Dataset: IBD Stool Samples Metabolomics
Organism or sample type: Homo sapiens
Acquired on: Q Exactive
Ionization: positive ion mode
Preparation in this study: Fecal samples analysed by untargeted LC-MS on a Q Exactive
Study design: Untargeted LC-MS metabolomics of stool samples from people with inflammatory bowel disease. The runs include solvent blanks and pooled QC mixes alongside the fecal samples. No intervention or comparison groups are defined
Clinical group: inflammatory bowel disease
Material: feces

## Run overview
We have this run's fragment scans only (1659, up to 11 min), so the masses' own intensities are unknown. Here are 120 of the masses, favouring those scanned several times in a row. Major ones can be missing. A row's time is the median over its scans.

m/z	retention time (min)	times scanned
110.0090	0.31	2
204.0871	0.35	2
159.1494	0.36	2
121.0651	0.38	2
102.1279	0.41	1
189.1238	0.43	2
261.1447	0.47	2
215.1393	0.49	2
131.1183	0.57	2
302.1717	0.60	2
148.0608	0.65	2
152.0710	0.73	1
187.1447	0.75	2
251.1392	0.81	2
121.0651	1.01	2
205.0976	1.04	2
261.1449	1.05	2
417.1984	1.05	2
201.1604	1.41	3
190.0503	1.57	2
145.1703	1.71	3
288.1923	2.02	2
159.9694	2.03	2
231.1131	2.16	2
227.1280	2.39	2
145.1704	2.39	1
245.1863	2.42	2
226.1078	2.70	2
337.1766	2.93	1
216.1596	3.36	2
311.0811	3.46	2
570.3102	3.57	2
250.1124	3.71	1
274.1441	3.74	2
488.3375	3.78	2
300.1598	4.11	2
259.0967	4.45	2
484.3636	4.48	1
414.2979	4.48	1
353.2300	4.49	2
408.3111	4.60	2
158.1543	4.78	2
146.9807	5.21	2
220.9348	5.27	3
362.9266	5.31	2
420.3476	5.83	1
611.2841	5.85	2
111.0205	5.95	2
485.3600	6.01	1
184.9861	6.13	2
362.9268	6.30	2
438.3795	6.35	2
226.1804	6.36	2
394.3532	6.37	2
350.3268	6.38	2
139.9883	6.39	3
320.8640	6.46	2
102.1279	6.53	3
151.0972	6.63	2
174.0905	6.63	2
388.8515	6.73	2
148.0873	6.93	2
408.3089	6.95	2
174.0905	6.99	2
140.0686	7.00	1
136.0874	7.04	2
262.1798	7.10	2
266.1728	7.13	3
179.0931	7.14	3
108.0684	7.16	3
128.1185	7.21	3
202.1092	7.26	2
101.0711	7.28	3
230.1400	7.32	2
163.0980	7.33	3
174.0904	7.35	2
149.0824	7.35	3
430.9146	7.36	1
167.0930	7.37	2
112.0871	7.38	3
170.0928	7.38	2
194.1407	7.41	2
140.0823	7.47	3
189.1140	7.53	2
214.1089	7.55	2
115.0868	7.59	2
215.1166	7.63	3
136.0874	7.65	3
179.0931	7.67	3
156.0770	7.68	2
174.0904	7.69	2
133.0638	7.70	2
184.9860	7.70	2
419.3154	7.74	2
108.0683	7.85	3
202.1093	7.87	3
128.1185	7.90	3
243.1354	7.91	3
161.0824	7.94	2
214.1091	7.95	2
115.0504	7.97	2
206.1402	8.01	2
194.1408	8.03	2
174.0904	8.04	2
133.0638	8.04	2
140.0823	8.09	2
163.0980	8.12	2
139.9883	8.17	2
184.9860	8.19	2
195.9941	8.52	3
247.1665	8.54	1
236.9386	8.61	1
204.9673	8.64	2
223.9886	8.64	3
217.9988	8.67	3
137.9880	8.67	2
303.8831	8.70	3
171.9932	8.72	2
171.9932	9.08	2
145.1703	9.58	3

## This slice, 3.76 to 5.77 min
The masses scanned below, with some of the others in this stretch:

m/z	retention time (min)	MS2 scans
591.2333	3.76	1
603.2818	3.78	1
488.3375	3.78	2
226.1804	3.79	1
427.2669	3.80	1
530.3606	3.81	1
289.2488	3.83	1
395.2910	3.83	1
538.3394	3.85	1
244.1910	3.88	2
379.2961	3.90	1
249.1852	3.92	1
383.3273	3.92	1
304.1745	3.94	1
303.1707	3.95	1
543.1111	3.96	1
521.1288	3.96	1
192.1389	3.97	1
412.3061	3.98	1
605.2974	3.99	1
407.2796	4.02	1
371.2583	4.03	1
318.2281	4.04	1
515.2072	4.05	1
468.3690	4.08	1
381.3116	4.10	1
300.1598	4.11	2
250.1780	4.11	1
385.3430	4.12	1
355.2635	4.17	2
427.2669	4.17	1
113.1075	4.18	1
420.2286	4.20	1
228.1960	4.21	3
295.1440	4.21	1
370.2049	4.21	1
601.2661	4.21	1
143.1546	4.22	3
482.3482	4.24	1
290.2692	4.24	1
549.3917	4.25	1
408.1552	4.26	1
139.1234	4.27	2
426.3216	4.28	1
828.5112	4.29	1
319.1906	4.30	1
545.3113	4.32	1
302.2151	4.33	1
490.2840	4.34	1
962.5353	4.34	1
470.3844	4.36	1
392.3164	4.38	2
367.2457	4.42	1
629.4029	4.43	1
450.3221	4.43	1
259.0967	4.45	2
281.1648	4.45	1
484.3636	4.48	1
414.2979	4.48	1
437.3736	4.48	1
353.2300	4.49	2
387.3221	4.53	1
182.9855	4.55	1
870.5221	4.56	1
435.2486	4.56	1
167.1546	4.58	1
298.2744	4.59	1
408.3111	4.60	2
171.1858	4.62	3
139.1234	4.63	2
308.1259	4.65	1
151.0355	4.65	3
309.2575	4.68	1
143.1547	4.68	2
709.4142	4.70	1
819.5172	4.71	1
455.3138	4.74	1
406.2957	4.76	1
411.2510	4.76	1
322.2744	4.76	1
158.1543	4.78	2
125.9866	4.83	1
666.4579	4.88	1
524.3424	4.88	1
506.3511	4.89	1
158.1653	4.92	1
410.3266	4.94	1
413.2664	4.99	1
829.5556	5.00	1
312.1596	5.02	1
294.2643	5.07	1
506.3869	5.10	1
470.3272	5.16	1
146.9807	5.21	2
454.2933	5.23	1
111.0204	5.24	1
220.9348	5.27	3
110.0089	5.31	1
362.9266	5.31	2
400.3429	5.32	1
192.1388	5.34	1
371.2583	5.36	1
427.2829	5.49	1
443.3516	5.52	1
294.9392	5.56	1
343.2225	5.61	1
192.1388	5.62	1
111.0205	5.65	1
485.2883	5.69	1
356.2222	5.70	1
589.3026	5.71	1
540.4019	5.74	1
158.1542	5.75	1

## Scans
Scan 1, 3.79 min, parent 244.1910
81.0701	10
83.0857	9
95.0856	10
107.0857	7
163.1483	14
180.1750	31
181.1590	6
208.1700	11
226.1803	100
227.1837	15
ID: C13H26NO3+; most likely C13H25NO3 as [M+H]+. No structure assigned. Confidence 0.98. Likely class: Fatty Acyls.
Structure candidates for C13H25NO3 [M+H]+, most likely first:
- 21% 13-amino-13-oxotridecanoic acid, NC(=O)CCCCCCCCCCCC(=O)O (in silico)
- 79% other
Fragment ions:
- 81.0701 C6H9+ (loss of C7H17NO3)
- 83.0857 C6H11+ (loss of C7H15NO3)
- 95.0856 C7H11+ (loss of C6H15NO3)
- 107.0857 C8H11+
- 163.1483 C12H19+
- 180.1750 C12H22N+ (loss of CH2O2 + H2O)
- 181.1590 C12H21O+ (loss of CH5NO2)
- 208.1700 C13H22NO+ (loss of 2 H2O)
- 226.1803 C13H24NO2+ (loss of H2O)

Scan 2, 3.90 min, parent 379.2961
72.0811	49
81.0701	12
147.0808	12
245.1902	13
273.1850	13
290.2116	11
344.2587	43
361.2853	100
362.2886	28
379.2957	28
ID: C22H39N2O3+; most likely C22H38N2O3 as [M+H]+. No structure assigned. Confidence 0.89.
Fragment ions:
- 72.0811 C4H10N+
- 81.0701 C6H9+
- 147.0808 C10H11O+
- 245.1902 C17H25O+ (loss of C5H14N2O2)
- 290.2116 C18H28NO2+ (loss of C4H11NO)
- 344.2587 C22H34NO2+ (loss of H2O + NH3)
- 361.2853 C22H37N2O2+ (loss of H2O)
- 379.2957 C22H39N2O3+ precursor

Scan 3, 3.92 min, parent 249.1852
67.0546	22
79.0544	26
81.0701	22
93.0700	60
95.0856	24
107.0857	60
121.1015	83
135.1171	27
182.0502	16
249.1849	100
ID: Ion formula C16H25O2+; adduct and structure open. Confidence 1.00.
Fragment ions:
- 67.0546 C5H7+ (loss of C11H18O2)
- 79.0544 C6H7+ (loss of C10H18O2)
- 81.0701 C6H9+ (loss of C10H16O2)
- 93.0700 C7H9+ (loss of C9H16O2)
- 95.0856 C7H11+ (loss of C9H14O2)
- 107.0857 C8H11+ (loss of C8H14O2)
- 121.1015 C9H13+ (loss of C7H12O2)
- 135.1171 C10H15+ (loss of C6H10O2)
- 249.1849 C16H25O2+ precursor

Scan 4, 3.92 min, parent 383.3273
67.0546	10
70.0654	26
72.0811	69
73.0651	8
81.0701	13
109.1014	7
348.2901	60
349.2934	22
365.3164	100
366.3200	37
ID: C22H43N2O3+; most likely C22H42N2O3 as [M+H]+. No structure assigned. Confidence 0.94.
Fragment ions:
- 67.0546 C5H7+
- 70.0654 C4H8N+
- 72.0811 C4H10N+
- 73.0651 C4H9O+
- 81.0701 C6H9+
- 109.1014 C8H13+
- 348.2901 C22H38NO2+ (loss of H2O + NH3)
- 365.3164 C22H41N2O2+ (loss of H2O)

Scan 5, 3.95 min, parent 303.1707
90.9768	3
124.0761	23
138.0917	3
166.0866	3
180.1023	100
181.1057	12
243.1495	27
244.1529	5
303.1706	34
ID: Ion formula C17H23N2O3+; adduct and structure open. Confidence 0.97. Likely class: Tetrapyrroles and derivatives.
Fragment ions:
- 124.0761 C7H10NO+ (loss of C10H13NO2)
- 180.1023 C10H14NO2+ (loss of C7H9NO)
- 243.1495 C15H19N2O+ (loss of C2H4O2)
- 303.1706 C17H23N2O3+ precursor

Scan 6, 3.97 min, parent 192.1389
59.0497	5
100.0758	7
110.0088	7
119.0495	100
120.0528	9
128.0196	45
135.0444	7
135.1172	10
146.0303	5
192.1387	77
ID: Ion formula C12H18NO+; adduct and structure open. Confidence 1.00. Likely class: Benzene and substituted derivatives.
Fragment ions:
- 59.0497 C3H7O+ (loss of C9H11N)
- 100.0758 C5H10NO+ (loss of C7H8)
- 119.0495 C8H7O+ (loss of C4H11N)
- 135.1172 C10H15+ (loss of C2H3NO)
- 192.1387 C12H18NO+ precursor

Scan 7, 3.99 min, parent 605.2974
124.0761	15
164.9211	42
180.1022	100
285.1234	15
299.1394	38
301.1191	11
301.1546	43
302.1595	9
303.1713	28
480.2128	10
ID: C33H41N4O7+; most likely C33H40N4O7 as [M+H]+. No structure assigned. Confidence 0.91. Likely class: Tetrapyrroles and derivatives.
Fragment ions:
- 124.0761 C7H10NO+
- 180.1022 C10H14NO2+
- 285.1234 C16H17N2O3+
- 299.1394 C17H19N2O3+
- 301.1191 C16H17N2O4+
- 301.1546 C17H21N2O3+
- 303.1713 C17H23N2O3+
- 480.2128 C26H30N3O6+ (loss of C7H11NO)

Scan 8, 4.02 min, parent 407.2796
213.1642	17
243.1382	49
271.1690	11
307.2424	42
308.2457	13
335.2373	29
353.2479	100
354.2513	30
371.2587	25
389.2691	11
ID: C24H38O5, seen as [M+H]+. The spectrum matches 3-alpha-7-beta-12-keto, OC1CC2CC(O)CCC2(C)C2CC(=O)C3(C)C(C(C)CCC(=O)O)CCC3C12 (MSI level 2). Compound class: Lipids and lipid-like molecules / Steroids and steroid derivatives.
Fragment ions:
- 213.1642 C16H21+ (loss of C8H18O5)
- 307.2424 C23H31+
- 335.2373 C24H31O+
- 353.2479 C24H33O2+ (loss of 3 H2O)
- 371.2587 C24H35O3+ (loss of 2 H2O)
- 389.2691 C24H37O4+ (loss of H2O)

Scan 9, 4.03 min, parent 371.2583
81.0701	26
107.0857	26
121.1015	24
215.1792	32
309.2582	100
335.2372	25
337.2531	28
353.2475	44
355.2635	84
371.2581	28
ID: Comes out with scan 8, and together they fit one molecule, C24H38O5, as [M+H]+ there and [M+H-2H2O]+ here. So this ion is probably C24H35O3+.
Fragment ions:
- 81.0701 C6H9+
- 107.0857 C8H11+
- 121.1015 C9H13+
- 215.1792 C16H23+ (loss of C8H12O3)
- 309.2582 C23H33+ (loss of CH2O3)
- 335.2372 C24H31O+ (loss of 2 H2O)
- 353.2475 C24H33O2+ (loss of H2O)
- 371.2581 C24H35O3+ precursor

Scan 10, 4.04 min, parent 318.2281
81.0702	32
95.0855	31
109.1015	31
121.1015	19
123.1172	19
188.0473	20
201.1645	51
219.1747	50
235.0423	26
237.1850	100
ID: C16H32NO5+; most likely C16H28O5 as [M+NH4]+. No structure assigned. Confidence 0.95.
Fragment ions:
- 81.0702 C6H9+
- 95.0855 C7H11+
- 109.1015 C8H13+
- 121.1015 C9H13+
- 123.1172 C9H15+ (loss of C7H17NO5)
- 201.1645 C15H21+
- 219.1747 C15H23O+
- 237.1850 C15H25O2+

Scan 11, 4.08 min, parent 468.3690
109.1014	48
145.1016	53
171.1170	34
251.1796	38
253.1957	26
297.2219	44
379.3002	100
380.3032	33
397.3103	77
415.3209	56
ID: C27H50NO5+; most likely C27H46O5 as [M+NH4]+. No structure assigned. Confidence 0.95. Likely class: Steroids and steroid derivatives.
Fragment ions:
- 109.1014 C8H13+
- 145.1016 C11H13+
- 171.1170 C13H15+
- 251.1796 C19H23+
- 253.1957 C19H25+
- 379.3002 C27H39O+
- 397.3103 C27H41O2+
- 415.3209 C27H43O3+ (loss of 2 H2O + NH3)

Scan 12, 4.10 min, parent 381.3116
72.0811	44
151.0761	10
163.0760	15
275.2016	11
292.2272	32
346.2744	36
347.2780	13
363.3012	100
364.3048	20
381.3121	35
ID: C22H41N2O3+; most likely C22H40N2O3 as [M+H]+. No structure assigned. Confidence 0.93.
Fragment ions:
- 72.0811 C4H10N+
- 151.0761 C9H11O2+
- 163.0760 C10H11O2+
- 292.2272 C18H30NO2+ (loss of C4H11NO)
- 346.2744 C22H36NO2+ (loss of H2O + NH3)
- 363.3012 C22H39N2O2+ (loss of H2O)
- 381.3121 C22H41N2O3+ precursor

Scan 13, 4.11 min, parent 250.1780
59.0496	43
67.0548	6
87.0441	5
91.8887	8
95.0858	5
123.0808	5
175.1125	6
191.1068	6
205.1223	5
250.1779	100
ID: Ion formula C13H25NNaO2+; adduct and structure open. This ion alone may not settle the call. Confidence 0.98.
Fragment ions:
- 59.0496 C3H7O+ (loss of C10H18NNaO)
- 67.0548 C5H7+ (loss of C8H18NNaO2)
- 87.0441 C4H7O2+ (loss of C9H18NNa)
- 95.0858 C7H11+ (loss of C6H14NNaO2)
- 123.0808 C8H11O+
- 250.1779 C13H25NNaO2+ precursor

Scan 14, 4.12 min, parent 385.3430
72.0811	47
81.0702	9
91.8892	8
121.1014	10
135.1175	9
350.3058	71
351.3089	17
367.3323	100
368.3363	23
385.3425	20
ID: C22H45N2O3+; most likely C22H44N2O3 as [M+H]+. No structure assigned. Confidence 0.95.
Fragment ions:
- 72.0811 C4H10N+
- 81.0702 C6H9+
- 121.1014 C9H13+
- 135.1175 C10H15+
- 350.3058 C22H40NO2+ (loss of H2O + NH3)
- 367.3323 C22H43N2O2+ (loss of H2O)
- 385.3425 C22H45N2O3+ precursor

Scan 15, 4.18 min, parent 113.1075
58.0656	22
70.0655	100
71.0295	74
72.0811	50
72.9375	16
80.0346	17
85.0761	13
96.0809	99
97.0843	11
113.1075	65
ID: Ion formula C6H13N2+; adduct and structure open. Confidence 1.00.
Fragment ions:
- 58.0656 C3H8N+ (loss of C3H5N)
- 70.0655 C4H8N+ (loss of C2H5N)
- 72.0811 C4H10N+ (loss of C2H3N)
- 85.0761 C4H9N2+ (loss of C2H4)
- 96.0809 C6H10N+ (loss of NH3)
- 113.1075 C6H13N2+ precursor

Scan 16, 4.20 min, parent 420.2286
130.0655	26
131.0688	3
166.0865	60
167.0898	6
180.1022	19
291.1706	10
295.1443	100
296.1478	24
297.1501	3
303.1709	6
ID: Tentative composition C25H30N3O3+. Confidence 0.61.
Fragment ions:
- 130.0655 C9H8N+
- 166.0865 C9H12NO2+
- 180.1022 C10H14NO2+
- 291.1706 C16H23N2O3+ (loss of C9H7N)
- 295.1443 C18H19N2O2+ (loss of C7H11NO)
- 303.1709 C17H23N2O3+ (loss of C8H7N)

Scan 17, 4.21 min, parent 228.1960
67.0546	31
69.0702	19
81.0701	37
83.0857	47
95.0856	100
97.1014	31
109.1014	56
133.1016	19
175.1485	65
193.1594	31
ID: Ion formula C13H26NO2+; adduct and structure open. Confidence 1.00. Likely class: Fatty Acyls.
Fragment ions:
- 67.0546 C5H7+ (loss of C8H19NO2)
- 69.0702 C5H9+ (loss of C8H17NO2)
- 81.0701 C6H9+ (loss of C7H17NO2)
- 83.0857 C6H11+ (loss of C7H15NO2)
- 95.0856 C7H11+ (loss of C6H15NO2)
- 97.1014 C7H13+ (loss of C6H13NO2)
- 109.1014 C8H13+ (loss of C5H13NO2)
- 133.1016 C10H13+
- 175.1485 C13H19+ (loss of 2 H2O + NH3)
- 193.1594 C13H21O+ (loss of H2O + NH3)

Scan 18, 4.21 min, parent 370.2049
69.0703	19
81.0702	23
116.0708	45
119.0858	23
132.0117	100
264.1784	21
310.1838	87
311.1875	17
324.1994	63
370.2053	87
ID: C19H32NO4S+; most likely C19H31NO4S as [M+H]+. No structure assigned. Confidence 0.87. Likely class: Carboxylic acids and derivatives.
Fragment ions:
- 69.0703 C5H9+
- 81.0702 C6H9+
- 116.0708 C5H10NO2+
- 119.0858 C9H11+
- 132.0117 C4H6NO2S+
- 264.1784 C16H26NS+ (loss of C3H6O4)
- 310.1838 C17H28NO2S+ (loss of C2H4O2)
- 324.1994 C18H30NO2S+ (loss of CH2O2)
- 370.2053 C19H32NO4S+ precursor

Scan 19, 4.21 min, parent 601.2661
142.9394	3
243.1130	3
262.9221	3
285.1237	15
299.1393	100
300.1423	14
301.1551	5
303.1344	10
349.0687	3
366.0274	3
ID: Ion formula C33H37N4O7+; adduct and structure open. Confidence 0.95. Likely class: Tetrapyrroles and derivatives.
Fragment ions:
- 285.1237 C16H17N2O3+
- 299.1393 C17H19N2O3+
- 301.1551 C17H21N2O3+
- 303.1344 C16H19N2O4+

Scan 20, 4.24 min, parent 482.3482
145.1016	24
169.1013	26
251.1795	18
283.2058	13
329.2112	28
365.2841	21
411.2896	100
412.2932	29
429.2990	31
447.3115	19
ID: C27H48NO6+; most likely C27H44O6 as [M+NH4]+. No structure assigned. Confidence 0.93. Likely class: Steroids and steroid derivatives.
Structure candidates for C27H44O6 [M+NH4]+, most likely first:
- 15% Ecdysone, CC(C(O)CCC(C)(C)O)C1CCC2(O)C3=CC(=O)C4CC(O)C(O)CC4(C)C3CCC12C
- 8% Ponasterone A, CC(C)CCC(O)C(C)(O)C1CCC2(O)C3=CC(=O)C4CC(O)C(O)CC4(C)C3CCC12C
- 3% CC(=CCCC(C)C1CCC2C3C(O)CC4CC(O)CC(O)C4(C)C3CC(O)C12C)C(=O)O
- 74% other
Fragment ions:
- 145.1016 C11H13+
- 169.1013 C13H13+
- 251.1795 C19H23+
- 365.2841 C26H37O+
- 411.2896 C27H39O3+
- 447.3115 C27H43O5+ (loss of H2O + NH3)

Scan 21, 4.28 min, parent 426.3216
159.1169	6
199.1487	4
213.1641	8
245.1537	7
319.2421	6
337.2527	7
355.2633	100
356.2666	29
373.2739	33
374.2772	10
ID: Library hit: cholic acid; C24H40O5; [M+NH4]+; CC(CCC(=O)O)C1CCC2C3C(O)CC4CC(O)CCC4(C)C3CC(O)C12C. Class: Steroids and steroid derivatives.
Fragment ions:
- 159.1169 C12H15+
- 199.1487 C15H19+
- 213.1641 C16H21+
- 337.2527 C24H33O+
- 355.2633 C24H35O2+
- 373.2739 C24H37O3+ (loss of 2 H2O + NH3)

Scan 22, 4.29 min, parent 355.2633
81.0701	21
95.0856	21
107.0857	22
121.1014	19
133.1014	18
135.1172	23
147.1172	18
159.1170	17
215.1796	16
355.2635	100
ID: Ion formula C24H35O2+; adduct and structure open. Confidence 1.00. Likely class: Steroids and steroid derivatives.
Fragment ions:
- 81.0701 C6H9+
- 95.0856 C7H11+
- 107.0857 C8H11+
- 121.1014 C9H13+
- 133.1014 C10H13+
- 135.1172 C10H15+
- 147.1172 C11H15+
- 159.1170 C12H15+ (loss of C12H20O2)
- 215.1796 C16H23+ (loss of C8H12O2)
- 355.2635 C24H35O2+ precursor

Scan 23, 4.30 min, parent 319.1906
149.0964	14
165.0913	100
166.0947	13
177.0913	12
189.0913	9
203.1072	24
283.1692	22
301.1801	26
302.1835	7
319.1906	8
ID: Ion formula C19H27O4+; adduct and structure open. Confidence 1.00.
Fragment ions:
- 149.0964 C10H13O+ (loss of C9H14O3)
- 165.0913 C10H13O2+ (loss of C9H14O2)
- 177.0913 C11H13O2+ (loss of C8H14O2)
- 189.0913 C12H13O2+ (loss of C7H14O2)
- 203.1072 C13H15O2+ (loss of C6H12O2)
- 283.1692 C19H23O2+ (loss of 2 H2O)
- 301.1801 C19H25O3+ (loss of H2O)
- 319.1906 C19H27O4+ precursor

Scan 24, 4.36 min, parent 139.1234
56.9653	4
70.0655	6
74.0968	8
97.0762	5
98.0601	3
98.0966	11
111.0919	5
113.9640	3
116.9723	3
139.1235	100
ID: Tentative composition C8H15N2+. This scan alone may not settle the call. Confidence 0.82.
Fragment ions:
- 70.0655 C4H8N+ (loss of C4H7N)
- 74.0968 C4H12N+ (loss of C4H3N)
- 97.0762 C5H9N2+ (loss of C3H6)
- 98.0966 C6H12N+ (loss of C2H3N)
- 111.0919 C6H11N2+ (loss of C2H4)
- 139.1235 C8H15N2+ precursor

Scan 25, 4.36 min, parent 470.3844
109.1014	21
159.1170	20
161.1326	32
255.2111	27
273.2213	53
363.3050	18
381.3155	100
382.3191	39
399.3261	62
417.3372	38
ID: C27H52NO5+; most likely C27H48O5 as [M+NH4]+. No structure assigned. Confidence 0.98. Likely class: Steroids and steroid derivatives.
Structure candidates for C27H48O5 [M+NH4]+, most likely first:
- 14% 5beta-Bufol, CC(CCCC(C)(O)CO)C1CCC2C3C(O)CC4CC(O)CCC4(C)C3CC(O)C12C
- 8% 5b-Cholestane-3a,7a,12a,24,25-pentol, CC(CCC(O)C(C)(C)O)C1CCC2C3C(O)CC4CC(O)CCC4(C)C3CC(O)C12C
- 5% 5b-Cholestane-3a,7a,12a,23R,25-pentol, CC(CC(O)CC(C)(C)O)C1CCC2C3C(O)CC4CC(O)CCC4(C)C3CC(O)C12C
- 4% 5beta-cholestane-3alpha,7alpha,12alpha,24,26-pentol, CC(CO)C(O)CCC(C)C1CCC2C3C(O)CC4CC(O)CCC4(C)C3CC(O)C12C
- 69% other
Fragment ions:
- 109.1014 C8H13+
- 159.1170 C12H15+
- 161.1326 C12H17+
- 255.2111 C19H27+
- 381.3155 C27H41O+
- 399.3261 C27H43O2+
- 417.3372 C27H45O3+ (loss of 2 H2O + NH3)

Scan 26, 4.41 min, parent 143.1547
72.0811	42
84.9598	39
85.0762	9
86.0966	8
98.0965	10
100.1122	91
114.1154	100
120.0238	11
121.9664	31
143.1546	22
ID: C8H19N2+; most likely C8H18N2 as [M+H]+. No structure assigned. Confidence 0.74.
Fragment ions:
- 72.0811 C4H10N+ (loss of C4H9N)
- 85.0762 C4H9N2+ (loss of C4H10)
- 86.0966 C5H12N+ (loss of C3H7N)
- 98.0965 C6H12N+ (loss of C2H7N)
- 100.1122 C6H14N+ (loss of C2H5N)
- 143.1546 C8H19N2+ precursor

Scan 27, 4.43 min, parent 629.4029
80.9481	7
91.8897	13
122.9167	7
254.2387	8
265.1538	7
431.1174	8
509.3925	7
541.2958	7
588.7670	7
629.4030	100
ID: Ion formula C35H58NaO8+; adduct and structure open. This ion alone may not settle the call.

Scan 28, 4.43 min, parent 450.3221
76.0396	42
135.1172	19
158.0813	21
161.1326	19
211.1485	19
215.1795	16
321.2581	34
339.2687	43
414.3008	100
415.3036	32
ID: Tentative: Glycoursodeoxycholic acid (C26H43NO5, [M+H]+), CC(CCC(=O)NCC(=O)O)C1CCC2C3C(O)CC4CC(O)CCC4(C)C3CCC12C, or a close isomer. Alternative with the same formula: glycodeoxycholic acid (CC(CCC(=O)NCC(=O)O)C1CCC2C3CCC4CC(O)CCC4(C)C3CC(O)C12C). Class: Lipids and lipid-like molecules / Steroids and steroid derivatives.
Fragment ions:
- 76.0396 C2H6NO2+
- 135.1172 C10H15+
- 158.0813 C7H12NO3+
- 161.1326 C12H17+
- 211.1485 C16H19+
- 215.1795 C16H23+
- 321.2581 C24H33+
- 339.2687 C24H35O+
- 414.3008 C26H40NO3+ (loss of 2 H2O)

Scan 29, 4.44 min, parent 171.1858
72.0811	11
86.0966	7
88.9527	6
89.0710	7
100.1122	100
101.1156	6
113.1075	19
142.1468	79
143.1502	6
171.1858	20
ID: C10H23N2+; most likely C10H22N2 as [M+H]+. No structure assigned. Confidence 0.89.
Structure candidates for C10H22N2 [M+H]+, most likely first:
- 17% N,N,N',N'-tetraethylethene-1,2-diamine, CCN(C=CN(CC)CC)CC
- 83% other
Fragment ions:
- 72.0811 C4H10N+ (loss of C6H13N)
- 86.0966 C5H12N+ (loss of C5H11N)
- 100.1122 C6H14N+ (loss of C4H9N)
- 113.1075 C6H13N2+ (loss of C4H10)
- 171.1858 C10H23N2+ precursor

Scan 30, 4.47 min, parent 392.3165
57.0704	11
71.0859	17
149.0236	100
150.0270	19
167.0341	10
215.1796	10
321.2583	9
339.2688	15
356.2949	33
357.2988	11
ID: C24H42NO3+; most likely C24H41NO3 as [M+H]+. No structure assigned. Confidence 0.74. Likely class: Steroids and steroid derivatives.
Structure candidates for C24H41NO3 [M+H]+, most likely first:
- 27% CC(CCC(N)=O)C1CCC2C3CCC4CC(O)CCC4(C)C3CC(O)C12C
- 7% CC(CCC(N)=O)C1CCC2C3C(O)CC4CC(O)CCC4(C)C3CCC12C
- 66% other
Fragment ions:
- 57.0704 C4H9+
- 71.0859 C5H11+
- 149.0236 C8H5O3+
- 215.1796 C16H23+ (loss of C8H19NO3)
- 321.2583 C24H33+
- 339.2688 C24H35O+ (loss of 2 H2O + NH3)
- 356.2949 C24H38NO+ (loss of 2 H2O)

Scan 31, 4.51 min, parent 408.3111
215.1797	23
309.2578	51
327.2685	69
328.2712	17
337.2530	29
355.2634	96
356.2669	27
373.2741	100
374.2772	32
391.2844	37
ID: Tentatively 12-Ketolithocholic acid, CC(CCC(=O)O)C1CCC2C3CCC4CC(O)CCC4(C)C3CC(=O)C12C (C24H38O4, [M+NH4]+). Confidence 0.57. Likely class: Steroids and steroid derivatives.
Structure candidates for C24H38O4 [M+NH4]+, most likely first:
- 57% 12-Ketolithocholic acid, CC(CCC(=O)O)C1CCC2C3CCC4CC(O)CCC4(C)C3CC(=O)C12C
- 7% 7beta-Hydroxy-12-oxo-5beta-cholan-24-oic Acid, CC(CCC(=O)O)C1CCC2C3C(O)CC4CCCCC4(C)C3CC(=O)C12C
- 6% 3a,7k-chenodeoxy-cholic-acid, CC(CCC(=O)O)C1CCC2C3C(=O)CC4CC(O)CCC4(C)C3CCC12C
- 30% other
Fragment ions:
- 215.1797 C16H23+ (loss of C8H19NO4)
- 309.2578 C23H33+
- 327.2685 C23H35O+
- 337.2530 C24H33O+
- 355.2634 C24H35O2+ (loss of 2 H2O + NH3)
- 373.2741 C24H37O3+ (loss of H2O + NH3)
- 391.2844 C24H39O4+ (loss of NH3)

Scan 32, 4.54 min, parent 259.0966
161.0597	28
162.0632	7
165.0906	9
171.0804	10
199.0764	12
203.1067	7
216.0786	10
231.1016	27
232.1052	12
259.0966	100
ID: [M+H]+ of C15H14O4; a weak lead is Yangonin, COc1ccc(C=Cc2cc(OC)cc(=O)o2)cc1 or something close to it. Confidence 0.58.
Structure candidates for C15H14O4 [M+H]+, most likely first:
- 34% Yangonin, COc1ccc(C=Cc2cc(OC)cc(=O)o2)cc1
- 66% other
Fragment ions:
- 161.0597 C10H9O2+ (loss of C5H6O2)
- 171.0804 C12H11O+ (loss of C3H4O3)
- 199.0764 C13H11O2+ (loss of C2H4O2)
- 203.1067 C13H15O2+ (loss of C2O2)
- 216.0786 C13H12O3+•
- 231.1016 C14H15O3+ (loss of CO)
- 259.0966 C15H15O4+ precursor

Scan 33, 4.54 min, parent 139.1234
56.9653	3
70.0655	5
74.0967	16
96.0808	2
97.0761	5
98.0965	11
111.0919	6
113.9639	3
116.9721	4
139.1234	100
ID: Tentative composition C8H15N2+. This scan alone may not settle the call. Confidence 0.87.
Fragment ions:
- 70.0655 C4H8N+ (loss of C4H7N)
- 74.0967 C4H12N+ (loss of C4H3N)
- 96.0808 C6H10N+ (loss of C2H5N)
- 97.0761 C5H9N2+ (loss of C3H6)
- 98.0965 C6H12N+ (loss of C2H3N)
- 111.0919 C6H11N2+ (loss of C2H4)
- 139.1234 C8H15N2+ precursor

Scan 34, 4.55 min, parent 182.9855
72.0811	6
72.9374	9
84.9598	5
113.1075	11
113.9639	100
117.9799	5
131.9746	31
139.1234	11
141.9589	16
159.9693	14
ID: Likely inorganic or metal-containing ion. Confidence 0.80.

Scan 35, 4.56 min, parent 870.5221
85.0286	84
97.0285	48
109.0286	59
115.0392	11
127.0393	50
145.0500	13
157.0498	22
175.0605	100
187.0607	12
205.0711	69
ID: C45H76NO15+; most likely C45H72O15 as [M+NH4]+. No structure assigned. Confidence 0.90. Likely class: Prenol lipids.
Fragment ions:
- 85.0286 C4H5O2+
- 97.0285 C5H5O2+
- 109.0286 C6H5O2+
- 115.0392 C5H7O3+
- 127.0393 C6H7O3+
- 145.0500 C6H9O4+
- 157.0498 C7H9O4+
- 175.0605 C7H11O5+
- 187.0607 C8H11O5+
- 205.0711 C8H13O6+

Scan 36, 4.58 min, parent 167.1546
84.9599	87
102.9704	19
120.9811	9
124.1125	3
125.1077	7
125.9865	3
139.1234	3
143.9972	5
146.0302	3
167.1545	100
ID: Tentative composition C10H19N2+. The call may need more than this one scan. Some main peaks are unassigned, so the spectrum may be mixed.

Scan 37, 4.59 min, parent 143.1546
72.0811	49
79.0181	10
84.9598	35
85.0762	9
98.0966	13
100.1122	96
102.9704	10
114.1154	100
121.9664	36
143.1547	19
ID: C8H19N2+; most likely C8H18N2 as [M+H]+. No structure assigned. Confidence 0.74.
Fragment ions:
- 72.0811 C4H10N+ (loss of C4H9N)
- 85.0762 C4H9N2+ (loss of C4H10)
- 98.0966 C6H12N+ (loss of C2H7N)
- 100.1122 C6H14N+ (loss of C2H5N)
- 143.1547 C8H19N2+ precursor

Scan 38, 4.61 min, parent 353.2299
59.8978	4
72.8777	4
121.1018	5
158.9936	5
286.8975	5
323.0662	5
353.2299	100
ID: Tentative composition C18H34NaO5+. This scan alone may not settle the call.

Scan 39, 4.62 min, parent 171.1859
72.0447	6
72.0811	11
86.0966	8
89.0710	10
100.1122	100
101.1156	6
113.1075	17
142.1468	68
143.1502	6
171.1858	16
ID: C10H23N2+; most likely C10H22N2 as [M+H]+. No structure assigned. Confidence 0.89.
Structure candidates for C10H22N2 [M+H]+, most likely first:
- 17% N,N,N',N'-tetraethylethene-1,2-diamine, CCN(C=CN(CC)CC)CC
- 83% other
Fragment ions:
- 72.0811 C4H10N+ (loss of C6H13N)
- 86.0966 C5H12N+ (loss of C5H11N)
- 100.1122 C6H14N+ (loss of C4H9N)
- 113.1075 C6H13N2+ (loss of C4H10)
- 171.1858 C10H23N2+ precursor

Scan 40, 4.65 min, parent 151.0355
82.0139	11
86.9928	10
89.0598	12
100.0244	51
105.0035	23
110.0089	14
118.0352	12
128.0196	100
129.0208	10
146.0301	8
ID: Reads as magnesium adduct ion (MgC5H7N2O2+). Confidence 0.79.

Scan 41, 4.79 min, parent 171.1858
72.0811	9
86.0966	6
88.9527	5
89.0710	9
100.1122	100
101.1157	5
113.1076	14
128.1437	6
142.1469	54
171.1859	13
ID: C10H23N2+; most likely C10H22N2 as [M+H]+. No structure assigned. Confidence 0.88.
Structure candidates for C10H22N2 [M+H]+, most likely first:
- 17% N,N,N',N'-tetraethylethene-1,2-diamine, CCN(C=CN(CC)CC)CC
- 83% other
Fragment ions:
- 72.0811 C4H10N+ (loss of C6H13N)
- 86.0966 C5H12N+ (loss of C5H11N)
- 100.1122 C6H14N+ (loss of C4H9N)
- 113.1076 C6H13N2+ (loss of C4H10)
- 128.1437 C8H18N+ (loss of C2H5N)
- 171.1859 C10H23N2+ precursor

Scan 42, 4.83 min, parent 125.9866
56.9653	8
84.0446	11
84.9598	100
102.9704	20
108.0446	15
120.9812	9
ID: Reads as calcium adduct ion (CaC3H4NO2+). Confidence 0.65.

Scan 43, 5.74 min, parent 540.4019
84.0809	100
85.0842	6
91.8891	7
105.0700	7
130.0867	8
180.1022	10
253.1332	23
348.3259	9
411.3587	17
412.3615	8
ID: Neutral losses: C5H7NO3 to 411.3587. Low-mass fragments fit 130.0867 C6H12NO2+, 105.0700 C8H9+, 84.0809 C5H10N+. Often a marker: 84.0809 (lysine or pipecolate immonium); isomers are possible.

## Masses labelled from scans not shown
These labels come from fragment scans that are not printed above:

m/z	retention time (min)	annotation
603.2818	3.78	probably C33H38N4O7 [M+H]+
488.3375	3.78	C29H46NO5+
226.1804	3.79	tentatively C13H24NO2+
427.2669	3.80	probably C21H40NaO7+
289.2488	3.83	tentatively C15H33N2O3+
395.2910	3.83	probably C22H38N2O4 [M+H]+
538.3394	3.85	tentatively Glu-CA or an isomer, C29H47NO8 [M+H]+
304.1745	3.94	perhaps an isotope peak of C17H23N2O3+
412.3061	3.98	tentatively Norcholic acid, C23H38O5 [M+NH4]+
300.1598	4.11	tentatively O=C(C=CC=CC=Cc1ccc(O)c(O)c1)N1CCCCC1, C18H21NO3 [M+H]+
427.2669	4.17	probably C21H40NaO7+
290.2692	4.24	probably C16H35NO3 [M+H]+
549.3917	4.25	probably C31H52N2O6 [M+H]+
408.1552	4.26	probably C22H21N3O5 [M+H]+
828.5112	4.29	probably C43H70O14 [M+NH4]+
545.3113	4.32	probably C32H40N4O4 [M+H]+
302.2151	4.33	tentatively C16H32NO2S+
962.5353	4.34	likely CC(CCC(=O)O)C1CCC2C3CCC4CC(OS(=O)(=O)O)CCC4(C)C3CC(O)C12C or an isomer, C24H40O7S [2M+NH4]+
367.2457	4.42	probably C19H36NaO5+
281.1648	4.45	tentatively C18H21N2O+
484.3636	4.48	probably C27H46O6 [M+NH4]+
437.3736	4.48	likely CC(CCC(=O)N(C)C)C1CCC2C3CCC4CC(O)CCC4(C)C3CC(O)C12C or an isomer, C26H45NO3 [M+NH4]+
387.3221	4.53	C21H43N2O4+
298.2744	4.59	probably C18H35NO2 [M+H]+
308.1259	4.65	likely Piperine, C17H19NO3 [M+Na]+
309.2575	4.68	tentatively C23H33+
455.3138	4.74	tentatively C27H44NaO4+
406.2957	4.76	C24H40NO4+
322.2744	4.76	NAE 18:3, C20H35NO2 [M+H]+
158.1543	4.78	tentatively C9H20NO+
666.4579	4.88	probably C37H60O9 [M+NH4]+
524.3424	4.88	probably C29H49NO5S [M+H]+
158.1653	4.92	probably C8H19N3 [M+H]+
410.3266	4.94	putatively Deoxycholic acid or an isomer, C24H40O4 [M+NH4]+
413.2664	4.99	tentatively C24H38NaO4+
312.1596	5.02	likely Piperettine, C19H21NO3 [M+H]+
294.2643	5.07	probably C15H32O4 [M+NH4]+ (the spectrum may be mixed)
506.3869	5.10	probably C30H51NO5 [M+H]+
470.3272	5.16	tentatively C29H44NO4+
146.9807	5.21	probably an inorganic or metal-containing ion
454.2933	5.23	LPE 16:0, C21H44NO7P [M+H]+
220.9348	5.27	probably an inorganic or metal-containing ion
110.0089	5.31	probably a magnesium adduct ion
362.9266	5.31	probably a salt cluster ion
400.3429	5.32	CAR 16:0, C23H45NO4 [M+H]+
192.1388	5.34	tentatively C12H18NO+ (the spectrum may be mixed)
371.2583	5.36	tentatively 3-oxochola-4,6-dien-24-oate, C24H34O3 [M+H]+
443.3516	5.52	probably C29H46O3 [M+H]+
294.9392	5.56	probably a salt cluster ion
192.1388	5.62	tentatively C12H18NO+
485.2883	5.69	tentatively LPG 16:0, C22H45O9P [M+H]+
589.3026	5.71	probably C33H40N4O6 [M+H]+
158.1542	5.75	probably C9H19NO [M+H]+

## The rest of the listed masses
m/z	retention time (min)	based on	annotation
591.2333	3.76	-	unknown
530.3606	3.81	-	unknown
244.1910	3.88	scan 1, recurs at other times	probably C13H25NO3 [M+H]+ (perhaps background, or a peak's tail)
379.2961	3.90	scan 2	probably C22H38N2O3 [M+H]+
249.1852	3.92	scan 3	C16H25O2+
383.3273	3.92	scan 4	probably C22H42N2O3 [M+H]+
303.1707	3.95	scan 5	C17H23N2O3+
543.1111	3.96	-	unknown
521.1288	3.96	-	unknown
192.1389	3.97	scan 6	C12H18NO+
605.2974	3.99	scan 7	probably C33H40N4O7 [M+H]+
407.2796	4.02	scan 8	putatively 3-alpha-7-beta-12-keto, C24H38O5 [M+H]+
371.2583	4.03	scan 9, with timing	probably [M+H-2H2O]+ of the molecule that gives 407.2796 (putatively 3-alpha-7-beta-12-keto)
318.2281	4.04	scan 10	probably C16H28O5 [M+NH4]+
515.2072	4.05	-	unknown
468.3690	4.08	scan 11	probably C27H46O5 [M+NH4]+
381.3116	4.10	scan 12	probably C22H40N2O3 [M+H]+
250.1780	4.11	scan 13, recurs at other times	probably C13H25NNaO2+ (perhaps background, or a peak's tail)
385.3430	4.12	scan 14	probably C22H44N2O3 [M+H]+
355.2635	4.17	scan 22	C24H35O2+
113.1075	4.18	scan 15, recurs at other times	C6H13N2+ (perhaps background, or a peak's tail)
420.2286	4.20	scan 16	tentatively C25H30N3O3+
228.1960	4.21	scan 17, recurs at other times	C13H26NO2+ (perhaps background, or a peak's tail)
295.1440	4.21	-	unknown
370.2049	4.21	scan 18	probably C19H31NO4S [M+H]+
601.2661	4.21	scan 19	C33H37N4O7+
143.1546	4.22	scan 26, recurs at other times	probably C8H18N2 [M+H]+ (perhaps background, or a peak's tail)
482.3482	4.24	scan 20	probably C27H44O6 [M+NH4]+
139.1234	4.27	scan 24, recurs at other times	tentatively C8H15N2+ (perhaps background, or a peak's tail)
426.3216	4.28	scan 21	putatively cholic acid, C24H40O5 [M+NH4]+
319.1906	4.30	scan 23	C19H27O4+
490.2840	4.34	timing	probably [M+NH4]+ of the molecule that gives 962.5353 (C24H40O7S)
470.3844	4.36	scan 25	probably C27H48O5 [M+NH4]+
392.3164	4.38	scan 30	probably C24H41NO3 [M+H]+
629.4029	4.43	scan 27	probably C35H58NaO8+
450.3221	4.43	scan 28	tentatively Glycoursodeoxycholic acid or an isomer, C26H43NO5 [M+H]+
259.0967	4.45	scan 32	tentatively Yangonin or an isomer, C15H14O4 [M+H]+
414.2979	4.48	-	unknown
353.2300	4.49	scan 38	tentatively C18H34NaO5+
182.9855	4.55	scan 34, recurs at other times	probably an inorganic or metal-containing ion (perhaps background, or a peak's tail)
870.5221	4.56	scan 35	probably C45H72O15 [M+NH4]+
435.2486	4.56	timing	probably [M+2Na-H]+ of the molecule that gives 408.3111 (tentatively 12-Ketolithocholic acid)
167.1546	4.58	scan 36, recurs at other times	tentatively C10H19N2+ (the spectrum may be mixed) (perhaps background, or a peak's tail)
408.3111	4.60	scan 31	tentatively 12-Ketolithocholic acid, C24H38O4 [M+NH4]+
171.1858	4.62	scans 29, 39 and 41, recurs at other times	probably C10H22N2 [M+H]+ (perhaps background, or a peak's tail)
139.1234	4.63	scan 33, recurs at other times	tentatively C8H15N2+ (perhaps background, or a peak's tail)
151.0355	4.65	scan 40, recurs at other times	probably a magnesium adduct ion (perhaps background, or a peak's tail)
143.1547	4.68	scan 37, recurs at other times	probably C8H18N2 [M+H]+ (perhaps background, or a peak's tail)
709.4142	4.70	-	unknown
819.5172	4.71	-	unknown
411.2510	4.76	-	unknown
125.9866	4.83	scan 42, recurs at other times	probably a calcium adduct ion (perhaps background, or a peak's tail)
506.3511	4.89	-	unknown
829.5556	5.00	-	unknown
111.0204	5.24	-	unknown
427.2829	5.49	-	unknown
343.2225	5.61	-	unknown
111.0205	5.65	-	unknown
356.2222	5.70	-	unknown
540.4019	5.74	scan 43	unknown

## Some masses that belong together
- At 4.02 min, 2 masses probably come from one molecule, putatively 3-alpha-7-beta-12-keto (C24H38O5): 407.2796 [M+H]+ and 371.2583 [M+H-2H2O]+.
- At 4.34 min, 2 masses probably come from one molecule, likely CC(CCC(=O)O)C1CCC2C3CCC4CC(OS(=O)(=O)O)CCC4(C)C3CC(O)C12C or an isomer (C24H40O7S): 962.5353 [2M+NH4]+ and 490.2840 [M+NH4]+.
- At 4.60 min, 2 masses probably come from one molecule, tentatively 12-Ketolithocholic acid (C24H38O4): 408.3111 [M+NH4]+ and 435.2486 [M+2Na-H]+.